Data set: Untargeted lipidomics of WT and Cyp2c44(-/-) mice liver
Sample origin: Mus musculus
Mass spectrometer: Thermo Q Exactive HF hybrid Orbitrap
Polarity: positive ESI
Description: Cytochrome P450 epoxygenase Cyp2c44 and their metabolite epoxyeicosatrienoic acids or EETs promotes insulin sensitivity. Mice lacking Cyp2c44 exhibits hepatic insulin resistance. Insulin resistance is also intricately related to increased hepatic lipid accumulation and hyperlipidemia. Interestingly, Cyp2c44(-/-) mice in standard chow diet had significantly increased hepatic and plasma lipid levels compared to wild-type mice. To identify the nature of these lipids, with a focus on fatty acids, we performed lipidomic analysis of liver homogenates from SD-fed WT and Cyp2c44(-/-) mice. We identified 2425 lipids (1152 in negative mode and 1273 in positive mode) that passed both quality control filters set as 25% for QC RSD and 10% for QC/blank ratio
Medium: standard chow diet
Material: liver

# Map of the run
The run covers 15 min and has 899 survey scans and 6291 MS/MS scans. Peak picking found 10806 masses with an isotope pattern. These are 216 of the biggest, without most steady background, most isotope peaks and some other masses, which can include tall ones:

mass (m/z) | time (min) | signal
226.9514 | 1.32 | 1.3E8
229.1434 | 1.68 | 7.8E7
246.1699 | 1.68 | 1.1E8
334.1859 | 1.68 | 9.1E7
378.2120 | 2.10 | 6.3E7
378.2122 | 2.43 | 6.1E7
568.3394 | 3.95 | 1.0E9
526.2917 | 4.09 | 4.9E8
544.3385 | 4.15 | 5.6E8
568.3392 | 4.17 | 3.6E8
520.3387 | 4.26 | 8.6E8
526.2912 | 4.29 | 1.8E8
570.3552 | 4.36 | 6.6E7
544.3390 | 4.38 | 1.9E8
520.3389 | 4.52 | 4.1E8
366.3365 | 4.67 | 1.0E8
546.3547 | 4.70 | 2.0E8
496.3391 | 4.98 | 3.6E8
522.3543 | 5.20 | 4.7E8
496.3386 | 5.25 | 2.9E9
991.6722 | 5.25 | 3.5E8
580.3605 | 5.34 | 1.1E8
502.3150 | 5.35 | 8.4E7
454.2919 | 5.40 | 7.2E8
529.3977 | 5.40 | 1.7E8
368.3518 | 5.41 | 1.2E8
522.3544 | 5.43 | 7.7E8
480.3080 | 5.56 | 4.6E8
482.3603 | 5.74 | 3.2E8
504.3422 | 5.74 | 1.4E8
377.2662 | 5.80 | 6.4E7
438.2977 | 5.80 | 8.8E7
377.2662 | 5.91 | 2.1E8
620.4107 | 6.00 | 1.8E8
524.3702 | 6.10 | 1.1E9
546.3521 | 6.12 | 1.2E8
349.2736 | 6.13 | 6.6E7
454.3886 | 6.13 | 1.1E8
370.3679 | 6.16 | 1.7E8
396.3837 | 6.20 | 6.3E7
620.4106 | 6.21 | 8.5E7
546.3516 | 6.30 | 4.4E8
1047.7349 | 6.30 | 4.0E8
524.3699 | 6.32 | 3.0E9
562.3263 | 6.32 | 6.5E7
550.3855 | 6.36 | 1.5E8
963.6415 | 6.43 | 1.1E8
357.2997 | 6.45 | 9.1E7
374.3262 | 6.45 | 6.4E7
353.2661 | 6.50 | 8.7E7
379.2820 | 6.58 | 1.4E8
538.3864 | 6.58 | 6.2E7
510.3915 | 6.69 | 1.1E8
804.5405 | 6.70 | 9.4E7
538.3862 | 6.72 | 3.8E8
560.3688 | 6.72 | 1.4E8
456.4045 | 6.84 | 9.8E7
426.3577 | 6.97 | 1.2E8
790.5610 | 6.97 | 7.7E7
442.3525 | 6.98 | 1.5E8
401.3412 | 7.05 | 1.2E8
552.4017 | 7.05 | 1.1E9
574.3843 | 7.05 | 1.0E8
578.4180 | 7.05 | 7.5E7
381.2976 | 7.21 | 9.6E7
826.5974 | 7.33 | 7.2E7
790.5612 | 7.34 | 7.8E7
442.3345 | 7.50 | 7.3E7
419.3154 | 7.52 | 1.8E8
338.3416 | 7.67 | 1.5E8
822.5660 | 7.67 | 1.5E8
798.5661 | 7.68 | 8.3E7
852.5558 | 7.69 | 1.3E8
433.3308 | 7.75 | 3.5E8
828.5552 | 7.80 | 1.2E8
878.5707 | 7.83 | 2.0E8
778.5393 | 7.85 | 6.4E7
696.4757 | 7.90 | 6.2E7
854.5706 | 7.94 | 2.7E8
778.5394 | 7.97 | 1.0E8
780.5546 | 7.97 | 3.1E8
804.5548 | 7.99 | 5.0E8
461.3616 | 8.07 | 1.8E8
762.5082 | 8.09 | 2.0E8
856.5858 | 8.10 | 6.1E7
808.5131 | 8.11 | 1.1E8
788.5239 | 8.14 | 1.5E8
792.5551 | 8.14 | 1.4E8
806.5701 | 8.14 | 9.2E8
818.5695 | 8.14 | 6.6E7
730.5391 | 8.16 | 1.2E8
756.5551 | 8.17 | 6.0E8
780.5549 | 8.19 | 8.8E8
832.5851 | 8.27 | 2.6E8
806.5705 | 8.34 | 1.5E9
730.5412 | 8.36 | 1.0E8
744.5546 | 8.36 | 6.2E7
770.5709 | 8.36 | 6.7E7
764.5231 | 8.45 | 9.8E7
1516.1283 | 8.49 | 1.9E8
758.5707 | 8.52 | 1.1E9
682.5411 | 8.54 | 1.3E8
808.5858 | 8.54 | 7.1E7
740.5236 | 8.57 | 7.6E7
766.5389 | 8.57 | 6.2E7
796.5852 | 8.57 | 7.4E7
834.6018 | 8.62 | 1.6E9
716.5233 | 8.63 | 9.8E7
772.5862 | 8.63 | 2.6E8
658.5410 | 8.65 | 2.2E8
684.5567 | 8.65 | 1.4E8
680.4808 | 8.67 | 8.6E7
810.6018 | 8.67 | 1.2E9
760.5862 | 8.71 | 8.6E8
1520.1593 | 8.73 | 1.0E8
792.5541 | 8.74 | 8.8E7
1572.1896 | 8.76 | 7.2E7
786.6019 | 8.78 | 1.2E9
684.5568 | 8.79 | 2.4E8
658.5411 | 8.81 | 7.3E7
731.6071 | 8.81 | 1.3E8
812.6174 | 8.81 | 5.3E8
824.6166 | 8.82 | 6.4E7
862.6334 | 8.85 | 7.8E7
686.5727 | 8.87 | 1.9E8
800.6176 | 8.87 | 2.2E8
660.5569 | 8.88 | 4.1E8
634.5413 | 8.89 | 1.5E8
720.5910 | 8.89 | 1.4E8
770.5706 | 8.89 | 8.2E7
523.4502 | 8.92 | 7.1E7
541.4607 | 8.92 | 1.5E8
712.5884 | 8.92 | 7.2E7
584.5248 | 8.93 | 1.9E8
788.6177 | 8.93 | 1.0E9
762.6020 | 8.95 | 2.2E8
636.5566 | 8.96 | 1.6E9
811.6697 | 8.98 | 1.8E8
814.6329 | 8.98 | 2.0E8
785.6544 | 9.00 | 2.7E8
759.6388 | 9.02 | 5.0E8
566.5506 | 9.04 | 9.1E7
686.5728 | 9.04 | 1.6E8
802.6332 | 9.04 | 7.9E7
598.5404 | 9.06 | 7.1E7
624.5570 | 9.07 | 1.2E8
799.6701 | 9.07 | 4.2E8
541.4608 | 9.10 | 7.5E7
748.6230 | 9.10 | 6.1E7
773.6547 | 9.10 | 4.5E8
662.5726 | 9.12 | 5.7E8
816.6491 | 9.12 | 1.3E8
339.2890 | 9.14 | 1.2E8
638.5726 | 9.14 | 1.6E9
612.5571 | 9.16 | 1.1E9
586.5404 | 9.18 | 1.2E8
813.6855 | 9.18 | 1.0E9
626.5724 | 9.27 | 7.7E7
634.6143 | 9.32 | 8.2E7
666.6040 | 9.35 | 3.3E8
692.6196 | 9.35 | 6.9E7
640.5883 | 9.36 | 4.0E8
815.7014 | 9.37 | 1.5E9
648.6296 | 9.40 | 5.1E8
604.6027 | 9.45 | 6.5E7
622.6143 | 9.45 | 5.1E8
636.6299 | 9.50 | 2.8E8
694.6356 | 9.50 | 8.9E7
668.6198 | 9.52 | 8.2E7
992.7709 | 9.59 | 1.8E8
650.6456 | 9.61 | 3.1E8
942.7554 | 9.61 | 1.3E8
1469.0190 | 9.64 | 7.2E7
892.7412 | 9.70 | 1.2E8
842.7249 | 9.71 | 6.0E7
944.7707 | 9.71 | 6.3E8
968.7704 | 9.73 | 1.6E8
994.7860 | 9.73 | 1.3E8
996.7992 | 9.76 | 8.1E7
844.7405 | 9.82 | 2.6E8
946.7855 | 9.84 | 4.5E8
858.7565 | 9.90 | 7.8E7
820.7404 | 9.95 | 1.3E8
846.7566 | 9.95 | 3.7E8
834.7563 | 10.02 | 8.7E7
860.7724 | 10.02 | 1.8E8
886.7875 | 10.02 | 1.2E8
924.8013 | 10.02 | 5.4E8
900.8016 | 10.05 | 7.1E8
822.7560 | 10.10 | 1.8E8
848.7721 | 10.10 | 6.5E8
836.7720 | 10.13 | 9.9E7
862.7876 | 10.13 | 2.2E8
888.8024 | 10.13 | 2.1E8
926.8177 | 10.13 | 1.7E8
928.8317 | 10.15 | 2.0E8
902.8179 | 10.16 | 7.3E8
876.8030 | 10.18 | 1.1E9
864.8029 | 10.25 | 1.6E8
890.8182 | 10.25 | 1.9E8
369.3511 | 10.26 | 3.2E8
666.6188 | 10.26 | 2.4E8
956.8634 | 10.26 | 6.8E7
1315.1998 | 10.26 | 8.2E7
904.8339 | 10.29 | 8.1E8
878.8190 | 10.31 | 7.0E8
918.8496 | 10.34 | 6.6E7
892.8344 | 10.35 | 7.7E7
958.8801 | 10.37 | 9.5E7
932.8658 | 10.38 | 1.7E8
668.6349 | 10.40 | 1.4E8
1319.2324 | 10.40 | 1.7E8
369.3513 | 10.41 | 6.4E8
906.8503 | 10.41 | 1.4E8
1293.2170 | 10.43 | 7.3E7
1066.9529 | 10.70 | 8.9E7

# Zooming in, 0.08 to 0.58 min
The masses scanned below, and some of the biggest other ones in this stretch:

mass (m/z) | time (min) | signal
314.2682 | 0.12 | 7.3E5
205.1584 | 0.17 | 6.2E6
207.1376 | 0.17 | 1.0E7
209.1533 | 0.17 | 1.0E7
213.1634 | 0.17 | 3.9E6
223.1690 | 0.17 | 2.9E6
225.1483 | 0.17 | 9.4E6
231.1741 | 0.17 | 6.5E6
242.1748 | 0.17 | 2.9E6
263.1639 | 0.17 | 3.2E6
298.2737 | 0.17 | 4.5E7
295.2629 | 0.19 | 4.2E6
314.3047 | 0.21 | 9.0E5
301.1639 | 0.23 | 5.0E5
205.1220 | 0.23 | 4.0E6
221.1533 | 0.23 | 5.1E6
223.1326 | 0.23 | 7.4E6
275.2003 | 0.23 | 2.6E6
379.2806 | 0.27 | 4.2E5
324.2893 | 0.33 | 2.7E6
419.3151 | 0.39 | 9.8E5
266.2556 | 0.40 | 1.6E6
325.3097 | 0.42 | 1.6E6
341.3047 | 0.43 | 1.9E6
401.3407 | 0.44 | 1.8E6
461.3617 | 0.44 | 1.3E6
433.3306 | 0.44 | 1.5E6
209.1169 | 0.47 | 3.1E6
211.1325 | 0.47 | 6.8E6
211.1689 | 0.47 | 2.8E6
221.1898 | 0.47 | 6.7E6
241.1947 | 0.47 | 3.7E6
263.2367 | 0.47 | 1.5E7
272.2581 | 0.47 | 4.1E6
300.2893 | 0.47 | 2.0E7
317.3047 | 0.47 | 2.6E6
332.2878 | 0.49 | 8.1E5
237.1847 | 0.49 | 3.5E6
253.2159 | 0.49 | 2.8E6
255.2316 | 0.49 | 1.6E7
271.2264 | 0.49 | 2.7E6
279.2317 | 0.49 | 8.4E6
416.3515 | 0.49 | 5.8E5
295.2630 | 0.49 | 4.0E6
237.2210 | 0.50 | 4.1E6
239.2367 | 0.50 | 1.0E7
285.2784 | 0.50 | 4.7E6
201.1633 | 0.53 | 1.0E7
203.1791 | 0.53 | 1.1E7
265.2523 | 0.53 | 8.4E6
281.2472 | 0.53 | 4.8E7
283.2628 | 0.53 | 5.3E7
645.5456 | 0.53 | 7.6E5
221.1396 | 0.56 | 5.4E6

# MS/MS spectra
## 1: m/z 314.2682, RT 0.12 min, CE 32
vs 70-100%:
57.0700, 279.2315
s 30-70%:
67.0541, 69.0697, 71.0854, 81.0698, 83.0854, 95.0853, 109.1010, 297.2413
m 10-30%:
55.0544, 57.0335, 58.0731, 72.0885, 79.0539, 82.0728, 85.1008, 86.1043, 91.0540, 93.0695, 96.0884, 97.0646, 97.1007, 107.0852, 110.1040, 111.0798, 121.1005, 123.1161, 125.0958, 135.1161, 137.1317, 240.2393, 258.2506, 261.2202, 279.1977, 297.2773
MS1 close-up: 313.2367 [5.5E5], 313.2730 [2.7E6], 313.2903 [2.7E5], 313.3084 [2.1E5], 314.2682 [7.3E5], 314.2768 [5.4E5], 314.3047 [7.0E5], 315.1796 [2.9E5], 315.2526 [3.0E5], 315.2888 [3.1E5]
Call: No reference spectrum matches. Ranked ion formulas (unconfirmed): C18H36NO3+ 0.93. If C18H36NO3+: assigned product ions: 297.2413 C18H33O3+, 279.2315 C18H31O2+, 261.2202 C18H29O+, 137.1317 C10H17+, 135.1161 C10H15+, 125.0958 C8H13O+, 111.0798 C7H11O+, 109.1010 C8H13+, 107.0852 C8H11+, 97.1007 C7H13+, 97.0646 C6H9O+, 95.0853 C7H11+, 93.0695 C7H9+, 91.0540 C7H7+, 85.1008 C6H13+, 83.0854 C6H11+, 81.0698 C6H9+, 79.0539 C6H7+, 71.0854 C5H11+, 69.0697 C5H9+, 67.0541 C5H7+, 57.0700 C4H9+, 57.0335 C3H5O+, 55.0544 C4H7+. Losses from the precursor: NH3 to 297.2413, H2O + NH3 to 279.2315. The spectrum may be mixed.

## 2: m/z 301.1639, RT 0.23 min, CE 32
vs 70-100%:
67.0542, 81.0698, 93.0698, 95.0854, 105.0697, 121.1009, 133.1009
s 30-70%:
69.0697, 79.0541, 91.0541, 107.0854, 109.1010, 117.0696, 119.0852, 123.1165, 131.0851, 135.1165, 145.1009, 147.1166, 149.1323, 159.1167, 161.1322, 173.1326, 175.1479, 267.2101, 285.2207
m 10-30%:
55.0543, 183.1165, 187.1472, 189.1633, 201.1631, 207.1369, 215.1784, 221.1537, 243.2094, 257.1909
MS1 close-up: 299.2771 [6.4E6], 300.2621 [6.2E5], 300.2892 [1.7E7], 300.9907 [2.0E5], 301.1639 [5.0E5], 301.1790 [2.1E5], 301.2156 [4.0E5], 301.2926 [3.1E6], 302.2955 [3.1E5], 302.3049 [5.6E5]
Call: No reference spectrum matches. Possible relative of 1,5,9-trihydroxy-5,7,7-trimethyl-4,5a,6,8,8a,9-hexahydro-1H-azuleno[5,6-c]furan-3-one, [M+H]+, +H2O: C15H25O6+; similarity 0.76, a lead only. Ranked ion formulas (unconfirmed): C15H25O6+ 0.68. If right, neutral C15H24O6, [M+H]+. If C15H25O6+: assigned product ions: 221.1537 C14H21O2+, 207.1369 C13H19O2+, 189.1633 C14H21+, 187.1472 C14H19+, 183.1165 C14H15+, 175.1479 C13H19+, 173.1326 C13H17+, 161.1322 C12H17+, 159.1167 C12H15+, 149.1323 C11H17+, 147.1166 C11H15+, 145.1009 C11H13+, 135.1165 C10H15+, 133.1009 C10H13+, 131.0851 C10H11+, 119.0852 C9H11+, 117.0696 C9H9+, 109.1010 C8H13+, 107.0854 C8H11+, 105.0697 C8H9+, 95.0854 C7H11+, 93.0698 C7H9+, 91.0541 C7H7+, 81.0698 C6H9+, 79.0541 C6H7+, 69.0697 C5H9+, 67.0542 C5H7+, 55.0543 C4H7+. The spectrum may be mixed.

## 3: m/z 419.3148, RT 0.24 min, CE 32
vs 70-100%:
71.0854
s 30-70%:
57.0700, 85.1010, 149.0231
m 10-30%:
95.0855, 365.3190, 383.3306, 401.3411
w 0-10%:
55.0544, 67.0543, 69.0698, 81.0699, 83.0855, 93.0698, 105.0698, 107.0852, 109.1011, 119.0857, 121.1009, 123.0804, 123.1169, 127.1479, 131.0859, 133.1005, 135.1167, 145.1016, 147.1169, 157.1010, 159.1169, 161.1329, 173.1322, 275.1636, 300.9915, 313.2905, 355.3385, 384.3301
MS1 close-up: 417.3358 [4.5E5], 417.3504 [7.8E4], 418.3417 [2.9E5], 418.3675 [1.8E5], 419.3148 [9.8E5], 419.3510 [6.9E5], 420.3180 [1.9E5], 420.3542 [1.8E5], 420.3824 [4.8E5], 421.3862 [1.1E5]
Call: [M+H]+ of C26H42O4; probably Diisononyl phthalate, CC(C)CCCCCCOC(=O)c1ccccc1C(=O)OCCCCCCC(C)C or a near isomer. Likely class: Benzene and substituted derivatives. A better scan would help confirm this.
Peak assignments: 55.0544: C4H7+ | 57.0700: C4H9+ | 67.0543: C5H7+ | 69.0698: C5H9+ | 71.0854: C5H11+ | 81.0699: C6H9+ | 83.0855: C6H11+ | 85.1010: C6H13+ | 93.0698: C7H9+ | 95.0855: C7H11+ | 107.0852: C8H11+ | 109.1011: C8H13+ | 119.0857: C9H11+ | 127.1479: C9H19+ | 135.1167: C10H15+ | 145.1016: C11H13+ | 147.1169: C11H15+ | 149.0231: C8H5O3+ | 157.1010: C12H13+ | 159.1169: C12H15+ | 161.1329: C12H17+ | 173.1322: C13H17+ | 313.2905: C23H37+
Ranked candidates for C26H42O4 [M+H]+: Diisononyl phthalate, CC(C)CCCCCCOC(=O)c1ccccc1C(=O)OCCCCCCC(C)C: 0.43 | Bis(3,5,5-trimethylhexyl) phthalate, CC(CCOC(=O)c1ccccc1C(=O)OCCC(C)CC(C)(C)C)CC(C)(C)C: 0.15 | Maxacalcitol, C=C1C(=CC=C2CCCC3(C)C2CCC3C(C)OCCC(C)(C)O)CC(O)CC1O: 0.07 | Dinonyl phthalate, CCCCCCCCCOC(=O)c1ccccc1C(=O)OCCCCCCCCC: 0.04 | something else: 0.31

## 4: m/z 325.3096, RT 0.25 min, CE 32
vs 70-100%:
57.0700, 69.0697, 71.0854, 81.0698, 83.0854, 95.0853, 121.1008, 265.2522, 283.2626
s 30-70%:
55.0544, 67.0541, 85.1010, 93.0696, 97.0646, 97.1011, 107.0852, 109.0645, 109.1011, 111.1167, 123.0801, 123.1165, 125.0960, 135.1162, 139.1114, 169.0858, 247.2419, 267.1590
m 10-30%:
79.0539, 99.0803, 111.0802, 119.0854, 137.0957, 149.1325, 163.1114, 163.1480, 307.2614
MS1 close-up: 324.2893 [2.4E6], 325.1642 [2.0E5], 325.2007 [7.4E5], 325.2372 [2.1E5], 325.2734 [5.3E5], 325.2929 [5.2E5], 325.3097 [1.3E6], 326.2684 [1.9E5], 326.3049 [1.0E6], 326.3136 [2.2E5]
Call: C21H41O2+; most likely C21H40O2 as [M+H]+. No structure assigned. Likely class: Fatty Acyls. The spectrum may be mixed.
Peak assignments: 55.0544: C4H7+ | 57.0700: C4H9+ | 67.0541: C5H7+ | 69.0697: C5H9+ | 71.0854: C5H11+ | 79.0539: C6H7+ | 81.0698: C6H9+ | 83.0854: C6H11+ | 85.1010: C6H13+ | 93.0696: C7H9+ | 95.0853: C7H11+ | 97.0646: C6H9O+ | 97.1011: C7H13+ | 99.0803: C6H11O+ | 107.0852: C8H11+ | 109.0645: C7H9O+ | 109.1011: C8H13+ | 111.0802: C7H11O+ | 111.1167: C8H15+ | 119.0854: C9H11+ | 125.0960: C8H13O+ | 135.1162: C10H15+ | 137.0957: C9H13O+ | 139.1114: C9H15O+ | 149.1325: C11H17+ | 163.1480: C12H19+ | 247.2419: C18H31+ | 265.2522: C18H33O+ (C3H8O lost) | 283.2626: C18H35O2+ (C3H6 lost)

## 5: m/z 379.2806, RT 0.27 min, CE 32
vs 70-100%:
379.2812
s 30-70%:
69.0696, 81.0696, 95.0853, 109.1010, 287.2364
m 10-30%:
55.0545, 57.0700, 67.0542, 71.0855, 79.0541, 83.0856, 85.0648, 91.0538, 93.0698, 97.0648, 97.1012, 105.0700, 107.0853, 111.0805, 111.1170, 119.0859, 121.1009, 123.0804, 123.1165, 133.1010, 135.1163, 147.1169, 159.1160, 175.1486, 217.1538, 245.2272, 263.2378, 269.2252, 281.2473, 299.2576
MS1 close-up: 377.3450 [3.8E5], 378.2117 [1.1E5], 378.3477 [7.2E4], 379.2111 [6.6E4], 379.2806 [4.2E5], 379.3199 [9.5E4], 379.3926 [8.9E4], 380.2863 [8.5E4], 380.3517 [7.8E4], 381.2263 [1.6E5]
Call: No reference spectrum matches. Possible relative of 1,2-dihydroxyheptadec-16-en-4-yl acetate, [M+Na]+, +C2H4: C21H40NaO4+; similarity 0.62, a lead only. Ranked ion formulas (unconfirmed): C21H40NaO4+ 0.08. By mass alone: 159.1160 C12H15+, 147.1169 C11H15+, 135.1163 C10H15+, 133.1010 C10H13+, 119.0859 C9H11+, 111.1170 C8H15+, 111.0805 C7H11O+, 109.1010 C8H13+, 107.0853 C8H11+, 105.0700 C8H9+, 97.1012 C7H13+, 95.0853 C7H11+, 93.0698 C7H9+, 91.0538 C7H7+, 83.0856 C6H11+, 81.0696 C6H9+, 79.0541 C6H7+, 71.0855 C5H11+, 69.0696 C5H9+, 67.0542 C5H7+, 57.0700 C4H9+, 55.0545 C4H7+.

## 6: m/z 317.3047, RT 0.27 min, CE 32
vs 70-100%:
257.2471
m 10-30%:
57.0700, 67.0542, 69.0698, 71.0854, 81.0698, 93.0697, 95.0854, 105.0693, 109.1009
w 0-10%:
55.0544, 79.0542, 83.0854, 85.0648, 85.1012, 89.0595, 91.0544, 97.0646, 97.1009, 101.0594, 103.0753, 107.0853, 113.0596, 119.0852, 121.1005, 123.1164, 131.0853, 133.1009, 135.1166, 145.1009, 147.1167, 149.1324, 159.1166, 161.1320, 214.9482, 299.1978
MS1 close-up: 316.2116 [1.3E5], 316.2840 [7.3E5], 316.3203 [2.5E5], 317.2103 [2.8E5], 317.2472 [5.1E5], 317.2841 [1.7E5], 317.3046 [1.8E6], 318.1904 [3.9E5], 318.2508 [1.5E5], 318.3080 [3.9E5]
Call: Tentative composition C19H41O3+. This spectrum alone may not be enough to confirm it.
Peak assignments: 55.0544: C4H7+ | 57.0700: C4H9+ | 67.0542: C5H7+ | 69.0698: C5H9+ | 71.0854: C5H11+ | 79.0542: C6H7+ | 81.0698: C6H9+ | 83.0854: C6H11+ | 85.0648: C5H9O+ | 85.1012: C6H13+ | 93.0697: C7H9+ | 95.0854: C7H11+ | 97.0646: C6H9O+ | 97.1009: C7H13+ | 101.0594: C5H9O2+ | 103.0753: C5H11O2+ | 107.0853: C8H11+ | 109.1009: C8H13+ | 135.1166: C10H15+ | 149.1324: C11H17+ | 257.2471: C16H33O2+ (C3H8O lost)

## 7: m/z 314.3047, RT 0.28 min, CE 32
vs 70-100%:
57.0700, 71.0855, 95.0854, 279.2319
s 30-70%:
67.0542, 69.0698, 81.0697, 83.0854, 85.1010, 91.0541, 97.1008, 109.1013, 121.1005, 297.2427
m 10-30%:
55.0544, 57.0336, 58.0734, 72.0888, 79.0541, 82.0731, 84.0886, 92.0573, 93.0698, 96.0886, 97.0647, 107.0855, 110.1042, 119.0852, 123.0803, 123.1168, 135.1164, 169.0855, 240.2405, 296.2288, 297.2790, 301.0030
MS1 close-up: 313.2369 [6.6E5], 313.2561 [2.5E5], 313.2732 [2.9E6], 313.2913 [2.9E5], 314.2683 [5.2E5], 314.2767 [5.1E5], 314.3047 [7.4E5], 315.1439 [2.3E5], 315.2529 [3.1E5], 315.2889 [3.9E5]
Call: Tentatively the lipid FA 18:1 methyl ester (C19H36O2, [M+NH4]+). The spectrum may be mixed.
Peak assignments: 55.0544: C4H7+ | 57.0336: C3H5O+ | 57.0700: C4H9+ | 67.0542: C5H7+ | 69.0698: C5H9+ | 71.0855: C5H11+ | 79.0541: C6H7+ | 81.0697: C6H9+ | 83.0854: C6H11+ | 85.1010: C6H13+ | 91.0541: C7H7+ | 93.0698: C7H9+ | 95.0854: C7H11+ | 97.0647: C6H9O+ | 97.1008: C7H13+ | 107.0855: C8H11+ | 109.1013: C8H13+ | 119.0852: C9H11+ | 135.1164: C10H15+ | 297.2790: C19H37O2+ (NH3 lost)

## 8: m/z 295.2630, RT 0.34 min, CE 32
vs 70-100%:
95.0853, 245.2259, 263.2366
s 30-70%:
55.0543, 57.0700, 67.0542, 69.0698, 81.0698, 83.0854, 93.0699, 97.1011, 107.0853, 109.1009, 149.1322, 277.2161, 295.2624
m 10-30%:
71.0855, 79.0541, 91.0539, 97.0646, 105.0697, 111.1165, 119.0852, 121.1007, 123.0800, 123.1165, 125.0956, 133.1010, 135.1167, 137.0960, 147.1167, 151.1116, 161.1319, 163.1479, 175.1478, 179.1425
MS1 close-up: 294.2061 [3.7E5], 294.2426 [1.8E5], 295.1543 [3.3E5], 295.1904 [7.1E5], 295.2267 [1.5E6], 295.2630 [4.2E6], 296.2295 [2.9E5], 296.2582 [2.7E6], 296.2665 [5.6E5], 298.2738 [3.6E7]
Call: Tentatively the lipid FA 18:1;O methyl ester (C19H36O3, [M+H-H2O]+).
Peak assignments: 55.0543: C4H7+ | 57.0700: C4H9+ | 67.0542: C5H7+ | 69.0698: C5H9+ | 71.0855: C5H11+ | 79.0541: C6H7+ | 81.0698: C6H9+ | 83.0854: C6H11+ | 91.0539: C7H7+ | 93.0699: C7H9+ | 95.0853: C7H11+ | 97.0646: C6H9O+ | 97.1011: C7H13+ | 105.0697: C8H9+ | 107.0853: C8H11+ | 109.1009: C8H13+ | 111.1165: C8H15+ | 119.0852: C9H11+ | 125.0956: C8H13O+ | 133.1010: C10H13+ | 135.1167: C10H15+ | 137.0960: C9H13O+ | 147.1167: C11H15+ | 149.1322: C11H17+ | 151.1116: C10H15O+ | 161.1319: C12H17+ | 163.1479: C12H19+ | 179.1425: C12H19O+ | 245.2259: C18H29+ | 263.2366: C18H31O+ (CH4O lost) | 295.2624: C19H35O2+ precursor

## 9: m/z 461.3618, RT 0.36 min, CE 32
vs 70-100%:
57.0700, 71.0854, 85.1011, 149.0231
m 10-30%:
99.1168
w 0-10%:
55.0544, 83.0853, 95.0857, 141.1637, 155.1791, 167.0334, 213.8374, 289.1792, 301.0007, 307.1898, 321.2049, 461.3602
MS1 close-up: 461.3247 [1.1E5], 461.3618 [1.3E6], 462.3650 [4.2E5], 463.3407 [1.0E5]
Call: [M+H]+ of C29H48O4; a weak lead is CC(C)CCCCCCCCOC(=O)c1ccccc1C(=O)OCCCCCCCC(C)C or something close to it. Likely class: Benzene and substituted derivatives.
Peak assignments: 57.0700: C4H9+ | 71.0854: C5H11+ | 83.0853: C6H11+ | 85.1011: C6H13+ | 99.1168: C7H15+ | 141.1637: C10H21+ | 149.0231: C8H5O3+ | 167.0334: C8H7O4+ | 461.3602: C29H49O4+ precursor
Ranked candidates for C29H48O4 [M+H]+: CC(C)CCCCCCCCOC(=O)c1ccccc1C(=O)OCCCCCCCC(C)C: 0.08 | 1-O-decyl 2-O-undecyl benzene-1,2-dicarboxylate, CCCCCCCCCCCOC(=O)c1ccccc1C(=O)OCCCCCCCCCC: 0.08 | CC(C)CCCCCCCCCCOC(=O)c1ccccc1C(=O)OCCCCCC(C)C: 0.05 | 1-O-decyl 2-O-(9-methyldecyl) benzene-1,2-dicarboxylate, CCCCCCCCCCOC(=O)c1ccccc1C(=O)OCCCCCCCCC(C)C: 0.04 | 2-O-(8-methylnonyl) 1-O-undecyl benzene-1,2-dicarboxylate, CCCCCCCCCCCOC(=O)c1ccccc1C(=O)OCCCCCCCC(C)C: 0.03 | something else: 0.72

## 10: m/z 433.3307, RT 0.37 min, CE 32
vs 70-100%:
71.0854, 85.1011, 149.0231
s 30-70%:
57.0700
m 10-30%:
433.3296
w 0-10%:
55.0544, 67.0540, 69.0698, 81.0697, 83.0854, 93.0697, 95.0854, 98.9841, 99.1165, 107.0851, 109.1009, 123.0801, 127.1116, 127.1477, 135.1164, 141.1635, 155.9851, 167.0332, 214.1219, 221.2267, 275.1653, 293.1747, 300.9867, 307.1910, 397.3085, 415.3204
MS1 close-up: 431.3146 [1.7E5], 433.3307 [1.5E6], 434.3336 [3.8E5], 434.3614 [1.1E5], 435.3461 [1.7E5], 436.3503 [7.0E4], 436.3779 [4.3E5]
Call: C27H45O4+; most likely C27H44O4 as [M+H]+. No structure assigned. Likely class: Benzene and substituted derivatives.
Peak assignments: 57.0700: C4H9+ | 69.0698: C5H9+ | 71.0854: C5H11+ | 81.0697: C6H9+ | 83.0854: C6H11+ | 85.1011: C6H13+ | 95.0854: C7H11+ | 99.1165: C7H15+ | 109.1009: C8H13+ | 127.1477: C9H19+ | 141.1635: C10H21+ | 149.0231: C8H5O3+ | 167.0332: C8H7O4+ | 415.3204: C27H43O3+ (H2O lost) | 433.3296: C27H45O4+ precursor
Ranked candidates for C27H44O4 [M+H]+: CC(C)CCCCCCCOC(=O)c1ccccc1C(=O)OCCCCCCC(C)C: 0.14 | 2-O-decyl 1-O-nonyl benzene-1,2-dicarboxylate, CCCCCCCCCCOC(=O)c1ccccc1C(=O)OCCCCCCCCC: 0.09 | something else: 0.77

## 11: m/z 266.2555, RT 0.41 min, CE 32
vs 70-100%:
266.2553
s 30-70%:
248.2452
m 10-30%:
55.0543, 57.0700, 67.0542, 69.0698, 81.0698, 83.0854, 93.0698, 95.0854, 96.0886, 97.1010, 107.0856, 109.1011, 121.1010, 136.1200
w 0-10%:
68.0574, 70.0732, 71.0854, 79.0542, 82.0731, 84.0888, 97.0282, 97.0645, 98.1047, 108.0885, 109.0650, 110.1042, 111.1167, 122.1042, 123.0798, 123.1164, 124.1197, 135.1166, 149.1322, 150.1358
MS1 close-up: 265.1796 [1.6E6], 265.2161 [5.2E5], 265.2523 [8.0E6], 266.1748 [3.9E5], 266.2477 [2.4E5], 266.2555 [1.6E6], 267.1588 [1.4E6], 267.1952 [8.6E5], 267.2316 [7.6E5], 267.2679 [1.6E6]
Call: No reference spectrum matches. No formula scored well. Losses from the precursor: H2O to 248.2452. By mass alone: 71.0854 C5H11+, 57.0700 C4H9+, 55.0543 C4H7+.

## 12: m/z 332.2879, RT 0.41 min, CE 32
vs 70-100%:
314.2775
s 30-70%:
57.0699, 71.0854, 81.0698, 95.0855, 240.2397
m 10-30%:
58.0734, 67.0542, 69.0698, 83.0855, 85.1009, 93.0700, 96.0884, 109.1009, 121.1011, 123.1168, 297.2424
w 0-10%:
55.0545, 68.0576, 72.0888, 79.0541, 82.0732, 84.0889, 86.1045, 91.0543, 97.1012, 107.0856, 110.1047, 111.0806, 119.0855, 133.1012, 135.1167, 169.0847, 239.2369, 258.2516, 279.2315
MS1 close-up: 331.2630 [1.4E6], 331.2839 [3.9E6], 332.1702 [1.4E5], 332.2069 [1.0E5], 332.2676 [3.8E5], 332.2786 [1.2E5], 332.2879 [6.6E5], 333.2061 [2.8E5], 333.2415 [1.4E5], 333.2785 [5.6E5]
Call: Tentative composition C19H39O4+. What was isolated is the M+1 isotope of that ion. The spectrum may be mixed.

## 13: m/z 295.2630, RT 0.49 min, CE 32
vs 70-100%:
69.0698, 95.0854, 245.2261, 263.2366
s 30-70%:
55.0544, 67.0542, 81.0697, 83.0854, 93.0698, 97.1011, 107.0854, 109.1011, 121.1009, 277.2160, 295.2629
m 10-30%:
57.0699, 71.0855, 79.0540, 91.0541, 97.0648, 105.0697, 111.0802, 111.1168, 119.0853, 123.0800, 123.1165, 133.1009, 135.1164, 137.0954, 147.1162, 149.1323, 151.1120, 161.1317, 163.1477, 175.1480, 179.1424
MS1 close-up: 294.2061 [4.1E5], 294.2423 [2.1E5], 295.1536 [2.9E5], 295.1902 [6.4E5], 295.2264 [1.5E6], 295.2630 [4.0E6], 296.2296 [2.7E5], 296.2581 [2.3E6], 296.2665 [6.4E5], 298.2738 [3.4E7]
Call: Tentatively the lipid FA 18:1;O methyl ester (C19H36O3, [M+H-H2O]+).
Peak assignments: 55.0544: C4H7+ | 57.0699: C4H9+ | 67.0542: C5H7+ | 69.0698: C5H9+ | 71.0855: C5H11+ | 79.0540: C6H7+ | 81.0697: C6H9+ | 83.0854: C6H11+ | 91.0541: C7H7+ | 93.0698: C7H9+ | 95.0854: C7H11+ | 97.0648: C6H9O+ | 97.1011: C7H13+ | 105.0697: C8H9+ | 107.0854: C8H11+ | 109.1011: C8H13+ | 111.0802: C7H11O+ | 111.1168: C8H15+ | 119.0853: C9H11+ | 133.1009: C10H13+ | 135.1164: C10H15+ | 137.0954: C9H13O+ | 147.1162: C11H15+ | 149.1323: C11H17+ | 151.1120: C10H15O+ | 161.1317: C12H17+ | 163.1477: C12H19+ | 179.1424: C12H19O+ | 245.2261: C18H29+ | 263.2366: C18H31O+ (CH4O lost) | 295.2629: C19H35O2+ precursor

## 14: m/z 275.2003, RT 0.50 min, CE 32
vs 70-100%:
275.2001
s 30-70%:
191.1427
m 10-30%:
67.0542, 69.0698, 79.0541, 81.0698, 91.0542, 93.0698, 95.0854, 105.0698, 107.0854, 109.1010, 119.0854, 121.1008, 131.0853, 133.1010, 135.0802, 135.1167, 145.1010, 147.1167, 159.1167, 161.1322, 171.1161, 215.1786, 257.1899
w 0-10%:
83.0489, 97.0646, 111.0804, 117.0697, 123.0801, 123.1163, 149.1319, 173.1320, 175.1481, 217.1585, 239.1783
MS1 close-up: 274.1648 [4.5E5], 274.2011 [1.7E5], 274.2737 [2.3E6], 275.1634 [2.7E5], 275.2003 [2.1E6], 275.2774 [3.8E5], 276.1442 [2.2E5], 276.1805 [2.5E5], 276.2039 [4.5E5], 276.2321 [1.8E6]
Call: Ion formula C18H27O2+; adduct and structure open.
Peak assignments: 67.0542: C5H7+ | 69.0698: C5H9+ | 79.0541: C6H7+ | 81.0698: C6H9+ | 83.0489: C5H7O+ | 91.0542: C7H7+ | 93.0698: C7H9+ | 95.0854: C7H11+ | 97.0646: C6H9O+ | 105.0698: C8H9+ | 107.0854: C8H11+ | 109.1010: C8H13+ | 111.0804: C7H11O+ | 117.0697: C9H9+ | 119.0854: C9H11+ | 131.0853: C10H11+ | 133.1010: C10H13+ | 135.0802: C9H11O+ | 135.1167: C10H15+ | 145.1010: C11H13+ | 147.1167: C11H15+ | 149.1319: C11H17+ | 159.1167: C12H15+ | 161.1322: C12H17+ | 171.1161: C13H15+ | 173.1320: C13H17+ | 175.1481: C13H19+ | 191.1427: C13H19O+ (C5H8O lost) | 215.1786: C16H23+ (C2H4O2 lost) | 217.1585: C15H21O+ (C3H6O lost) | 239.1783: C18H23+ (2 H2O lost) | 257.1899: C18H25O+ (H2O lost) | 275.2001: C18H27O2+ precursor

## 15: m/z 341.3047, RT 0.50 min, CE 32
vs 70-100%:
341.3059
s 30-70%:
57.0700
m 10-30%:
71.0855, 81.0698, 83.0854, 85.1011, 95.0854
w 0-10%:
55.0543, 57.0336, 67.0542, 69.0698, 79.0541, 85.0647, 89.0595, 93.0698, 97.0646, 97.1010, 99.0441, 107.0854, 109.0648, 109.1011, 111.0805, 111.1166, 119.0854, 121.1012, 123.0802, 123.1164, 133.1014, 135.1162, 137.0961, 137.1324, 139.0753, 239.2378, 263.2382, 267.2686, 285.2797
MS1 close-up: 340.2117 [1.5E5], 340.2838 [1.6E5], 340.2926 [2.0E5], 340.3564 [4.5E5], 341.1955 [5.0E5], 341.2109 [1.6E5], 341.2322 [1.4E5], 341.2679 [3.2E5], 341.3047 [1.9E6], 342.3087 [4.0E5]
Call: Ion formula C21H41O3+; adduct and structure open. Likely class: Glycerolipids. May be an in-source fragment.
Peak assignments: 55.0543: C4H7+ | 57.0336: C3H5O+ | 57.0700: C4H9+ | 67.0542: C5H7+ | 69.0698: C5H9+ | 71.0855: C5H11+ | 79.0541: C6H7+ | 81.0698: C6H9+ | 83.0854: C6H11+ | 85.0647: C5H9O+ | 85.1011: C6H13+ | 93.0698: C7H9+ | 95.0854: C7H11+ | 97.0646: C6H9O+ | 97.1010: C7H13+ | 99.0441: C5H7O2+ | 107.0854: C8H11+ | 109.0648: C7H9O+ | 109.1011: C8H13+ | 111.0805: C7H11O+ | 111.1166: C8H15+ | 119.0854: C9H11+ | 133.1014: C10H13+ | 135.1162: C10H15+ | 137.0961: C9H13O+ | 137.1324: C10H17+ | 139.0753: C8H11O2+ | 239.2378: C16H31O+ | 263.2382: C18H31O+ | 267.2686: C18H35O+ (C3H6O2 lost) | 285.2797: C18H37O2+ (C3H4O lost) | 341.3059: C21H41O3+ precursor

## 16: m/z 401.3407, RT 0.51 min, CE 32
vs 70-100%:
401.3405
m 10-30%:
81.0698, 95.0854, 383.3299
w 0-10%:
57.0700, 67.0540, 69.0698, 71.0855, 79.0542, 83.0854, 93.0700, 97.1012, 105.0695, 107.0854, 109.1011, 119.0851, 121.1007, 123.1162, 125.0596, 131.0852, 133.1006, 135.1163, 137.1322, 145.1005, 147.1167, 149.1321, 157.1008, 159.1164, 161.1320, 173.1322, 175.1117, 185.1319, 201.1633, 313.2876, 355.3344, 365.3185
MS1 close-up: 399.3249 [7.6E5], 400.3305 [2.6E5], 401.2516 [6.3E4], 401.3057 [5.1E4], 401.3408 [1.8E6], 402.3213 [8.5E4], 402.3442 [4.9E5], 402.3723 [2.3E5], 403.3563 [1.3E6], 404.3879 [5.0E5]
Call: Ion formula C27H45O2+; adduct and structure open. Likely class: Steroids and steroid derivatives.
Peak assignments: 57.0700: C4H9+ | 67.0540: C5H7+ | 69.0698: C5H9+ | 71.0855: C5H11+ | 79.0542: C6H7+ | 81.0698: C6H9+ | 83.0854: C6H11+ | 93.0700: C7H9+ | 95.0854: C7H11+ | 97.1012: C7H13+ | 105.0695: C8H9+ | 107.0854: C8H11+ | 109.1011: C8H13+ | 119.0851: C9H11+ | 125.0596: C7H9O2+ | 131.0852: C10H11+ | 133.1006: C10H13+ | 135.1163: C10H15+ | 137.1322: C10H17+ | 145.1005: C11H13+ | 147.1167: C11H15+ | 149.1321: C11H17+ | 157.1008: C12H13+ | 159.1164: C12H15+ | 161.1320: C12H17+ | 173.1322: C13H17+ | 175.1117: C12H15O+ | 185.1319: C14H17+ | 201.1633: C15H21+ | 313.2876: C23H37+ (C4H8O2 lost) | 355.3344: C26H43+ (CH2O2 lost) | 365.3185: C27H41+ (2 H2O lost) | 383.3299: C27H43O+ (H2O lost) | 401.3405: C27H45O2+ precursor

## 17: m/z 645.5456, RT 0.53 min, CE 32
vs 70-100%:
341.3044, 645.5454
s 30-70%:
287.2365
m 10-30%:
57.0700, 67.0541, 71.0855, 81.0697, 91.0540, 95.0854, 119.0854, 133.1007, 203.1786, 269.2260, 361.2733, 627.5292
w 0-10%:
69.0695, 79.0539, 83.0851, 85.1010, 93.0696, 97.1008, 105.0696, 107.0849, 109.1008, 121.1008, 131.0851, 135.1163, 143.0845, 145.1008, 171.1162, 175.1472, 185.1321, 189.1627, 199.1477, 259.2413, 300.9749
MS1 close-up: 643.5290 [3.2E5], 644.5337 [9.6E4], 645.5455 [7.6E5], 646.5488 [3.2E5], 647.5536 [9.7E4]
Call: C41H73O5+; most likely C41H72O5 as [M+H]+. No structure assigned. Likely class: Glycerolipids.
Peak assignments: 57.0700: C4H9+ | 67.0541: C5H7+ | 69.0695: C5H9+ | 71.0855: C5H11+ | 79.0539: C6H7+ | 81.0697: C6H9+ | 83.0851: C6H11+ | 85.1010: C6H13+ | 91.0540: C7H7+ | 93.0696: C7H9+ | 95.0854: C7H11+ | 97.1008: C7H13+ | 105.0696: C8H9+ | 107.0849: C8H11+ | 109.1008: C8H13+ | 119.0854: C9H11+ | 131.0851: C10H11+ | 133.1007: C10H13+ | 135.1163: C10H15+ | 143.0845: C11H11+ | 145.1008: C11H13+ | 171.1162: C13H15+ | 175.1472: C13H19+ | 185.1321: C14H17+ | 189.1627: C14H21+ | 199.1477: C15H19+ | 203.1786: C15H23+ | 259.2413: C19H31+ | 269.2260: C20H29+ | 287.2365: C20H31O+ | 341.3044: C21H41O3+ | 361.2733: C23H37O3+ | 645.5454: C41H73O5+ precursor

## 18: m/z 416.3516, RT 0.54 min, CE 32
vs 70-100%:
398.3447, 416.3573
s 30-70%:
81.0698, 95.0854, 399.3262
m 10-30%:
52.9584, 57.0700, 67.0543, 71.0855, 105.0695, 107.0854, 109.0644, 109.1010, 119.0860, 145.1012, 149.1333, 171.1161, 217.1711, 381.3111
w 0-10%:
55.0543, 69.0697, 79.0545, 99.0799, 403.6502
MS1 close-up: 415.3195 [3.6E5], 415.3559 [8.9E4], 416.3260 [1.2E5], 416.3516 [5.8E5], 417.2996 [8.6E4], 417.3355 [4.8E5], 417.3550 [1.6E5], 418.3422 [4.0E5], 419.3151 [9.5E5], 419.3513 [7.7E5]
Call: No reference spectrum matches. No formula scored well. By mass alone: 171.1161 C13H15+, 149.1333 C11H17+, 145.1012 C11H13+, 119.0860 C9H11+, 109.1010 C8H13+, 107.0854 C8H11+, 105.0695 C8H9+, 95.0854 C7H11+, 81.0698 C6H9+, 79.0545 C6H7+, 71.0855 C5H11+, 69.0697 C5H9+, 67.0543 C5H7+, 57.0700 C4H9+, 55.0543 C4H7+.

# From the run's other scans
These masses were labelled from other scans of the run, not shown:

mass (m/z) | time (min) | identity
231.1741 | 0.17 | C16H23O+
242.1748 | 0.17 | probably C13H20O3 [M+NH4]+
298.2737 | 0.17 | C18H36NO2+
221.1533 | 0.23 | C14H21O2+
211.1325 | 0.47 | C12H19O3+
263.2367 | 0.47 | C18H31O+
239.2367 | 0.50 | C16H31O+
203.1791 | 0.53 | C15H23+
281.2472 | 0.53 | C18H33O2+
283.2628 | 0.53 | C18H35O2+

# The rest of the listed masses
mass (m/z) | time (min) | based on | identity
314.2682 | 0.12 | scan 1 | no label
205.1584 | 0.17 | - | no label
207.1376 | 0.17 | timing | probably [M+H-H2O]+ of the molecule that gives 242.1748 (C13H20O3)
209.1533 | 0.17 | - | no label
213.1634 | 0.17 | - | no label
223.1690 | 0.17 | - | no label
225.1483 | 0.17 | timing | probably [M+H]+ of the molecule that gives 242.1748 (C13H20O3)
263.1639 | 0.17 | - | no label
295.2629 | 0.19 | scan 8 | tentatively FA 18:1;O methyl ester, C19H36O3 [M+H-H2O]+
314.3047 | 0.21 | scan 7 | tentatively FA 18:1 methyl ester, C19H36O2 [M+NH4]+ (the spectrum may be mixed)
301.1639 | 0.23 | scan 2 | no label
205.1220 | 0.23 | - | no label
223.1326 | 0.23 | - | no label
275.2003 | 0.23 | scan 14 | C18H27O2+
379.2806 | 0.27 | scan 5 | no label
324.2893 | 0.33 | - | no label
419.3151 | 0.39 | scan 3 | likely Diisononyl phthalate or an isomer, C26H42O4 [M+H]+, usually a lab contaminant
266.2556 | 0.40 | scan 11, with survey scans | probably an isotope peak of 265.2523
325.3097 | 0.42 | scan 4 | probably C21H40O2 [M+H]+ (the spectrum may be mixed)
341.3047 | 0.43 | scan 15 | C21H41O3+
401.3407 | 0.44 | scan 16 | C27H45O2+
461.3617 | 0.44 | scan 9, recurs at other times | tentatively CC(C)CCCCCCCCOC(=O)c1ccccc1C(=O)OCCCCCCCC(C)C or an isomer, C29H48O4 [M+H]+, usually a lab contaminant (perhaps background, or a peak's tail)
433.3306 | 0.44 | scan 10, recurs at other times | probably C27H44O4 [M+H]+ (perhaps background, or a peak's tail)
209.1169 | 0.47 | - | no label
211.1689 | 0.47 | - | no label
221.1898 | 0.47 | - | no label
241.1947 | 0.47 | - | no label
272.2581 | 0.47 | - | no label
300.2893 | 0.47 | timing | probably [M+NH4]+ of the molecule that gives 283.2628 (C18H34O2)
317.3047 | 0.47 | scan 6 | tentatively C19H41O3+
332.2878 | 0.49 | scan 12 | perhaps an isotope peak of C19H39O4+
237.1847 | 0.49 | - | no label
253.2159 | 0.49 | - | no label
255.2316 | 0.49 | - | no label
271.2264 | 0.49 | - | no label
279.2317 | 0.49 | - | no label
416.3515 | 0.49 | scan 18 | no label
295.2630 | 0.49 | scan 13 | tentatively FA 18:1;O methyl ester, C19H36O3 [M+H-H2O]+
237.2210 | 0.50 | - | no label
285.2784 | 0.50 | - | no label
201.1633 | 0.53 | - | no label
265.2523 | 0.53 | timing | probably [M+H-H2O]+ of the molecule that gives 283.2628 (C18H34O2)
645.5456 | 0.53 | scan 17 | probably C41H72O5 [M+H]+
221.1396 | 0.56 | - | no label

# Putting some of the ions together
- At 0.17 min, 3 masses probably come from one molecule, C13H20O3: 242.1748 [M+NH4]+, 225.1483 [M+H]+ and 207.1376 [M+H-H2O]+.
- At 0.53 min, 3 masses probably come from one molecule, C18H34O2: 283.2628 [M+H]+, 300.2893 [M+NH4]+ and 265.2523 [M+H-H2O]+.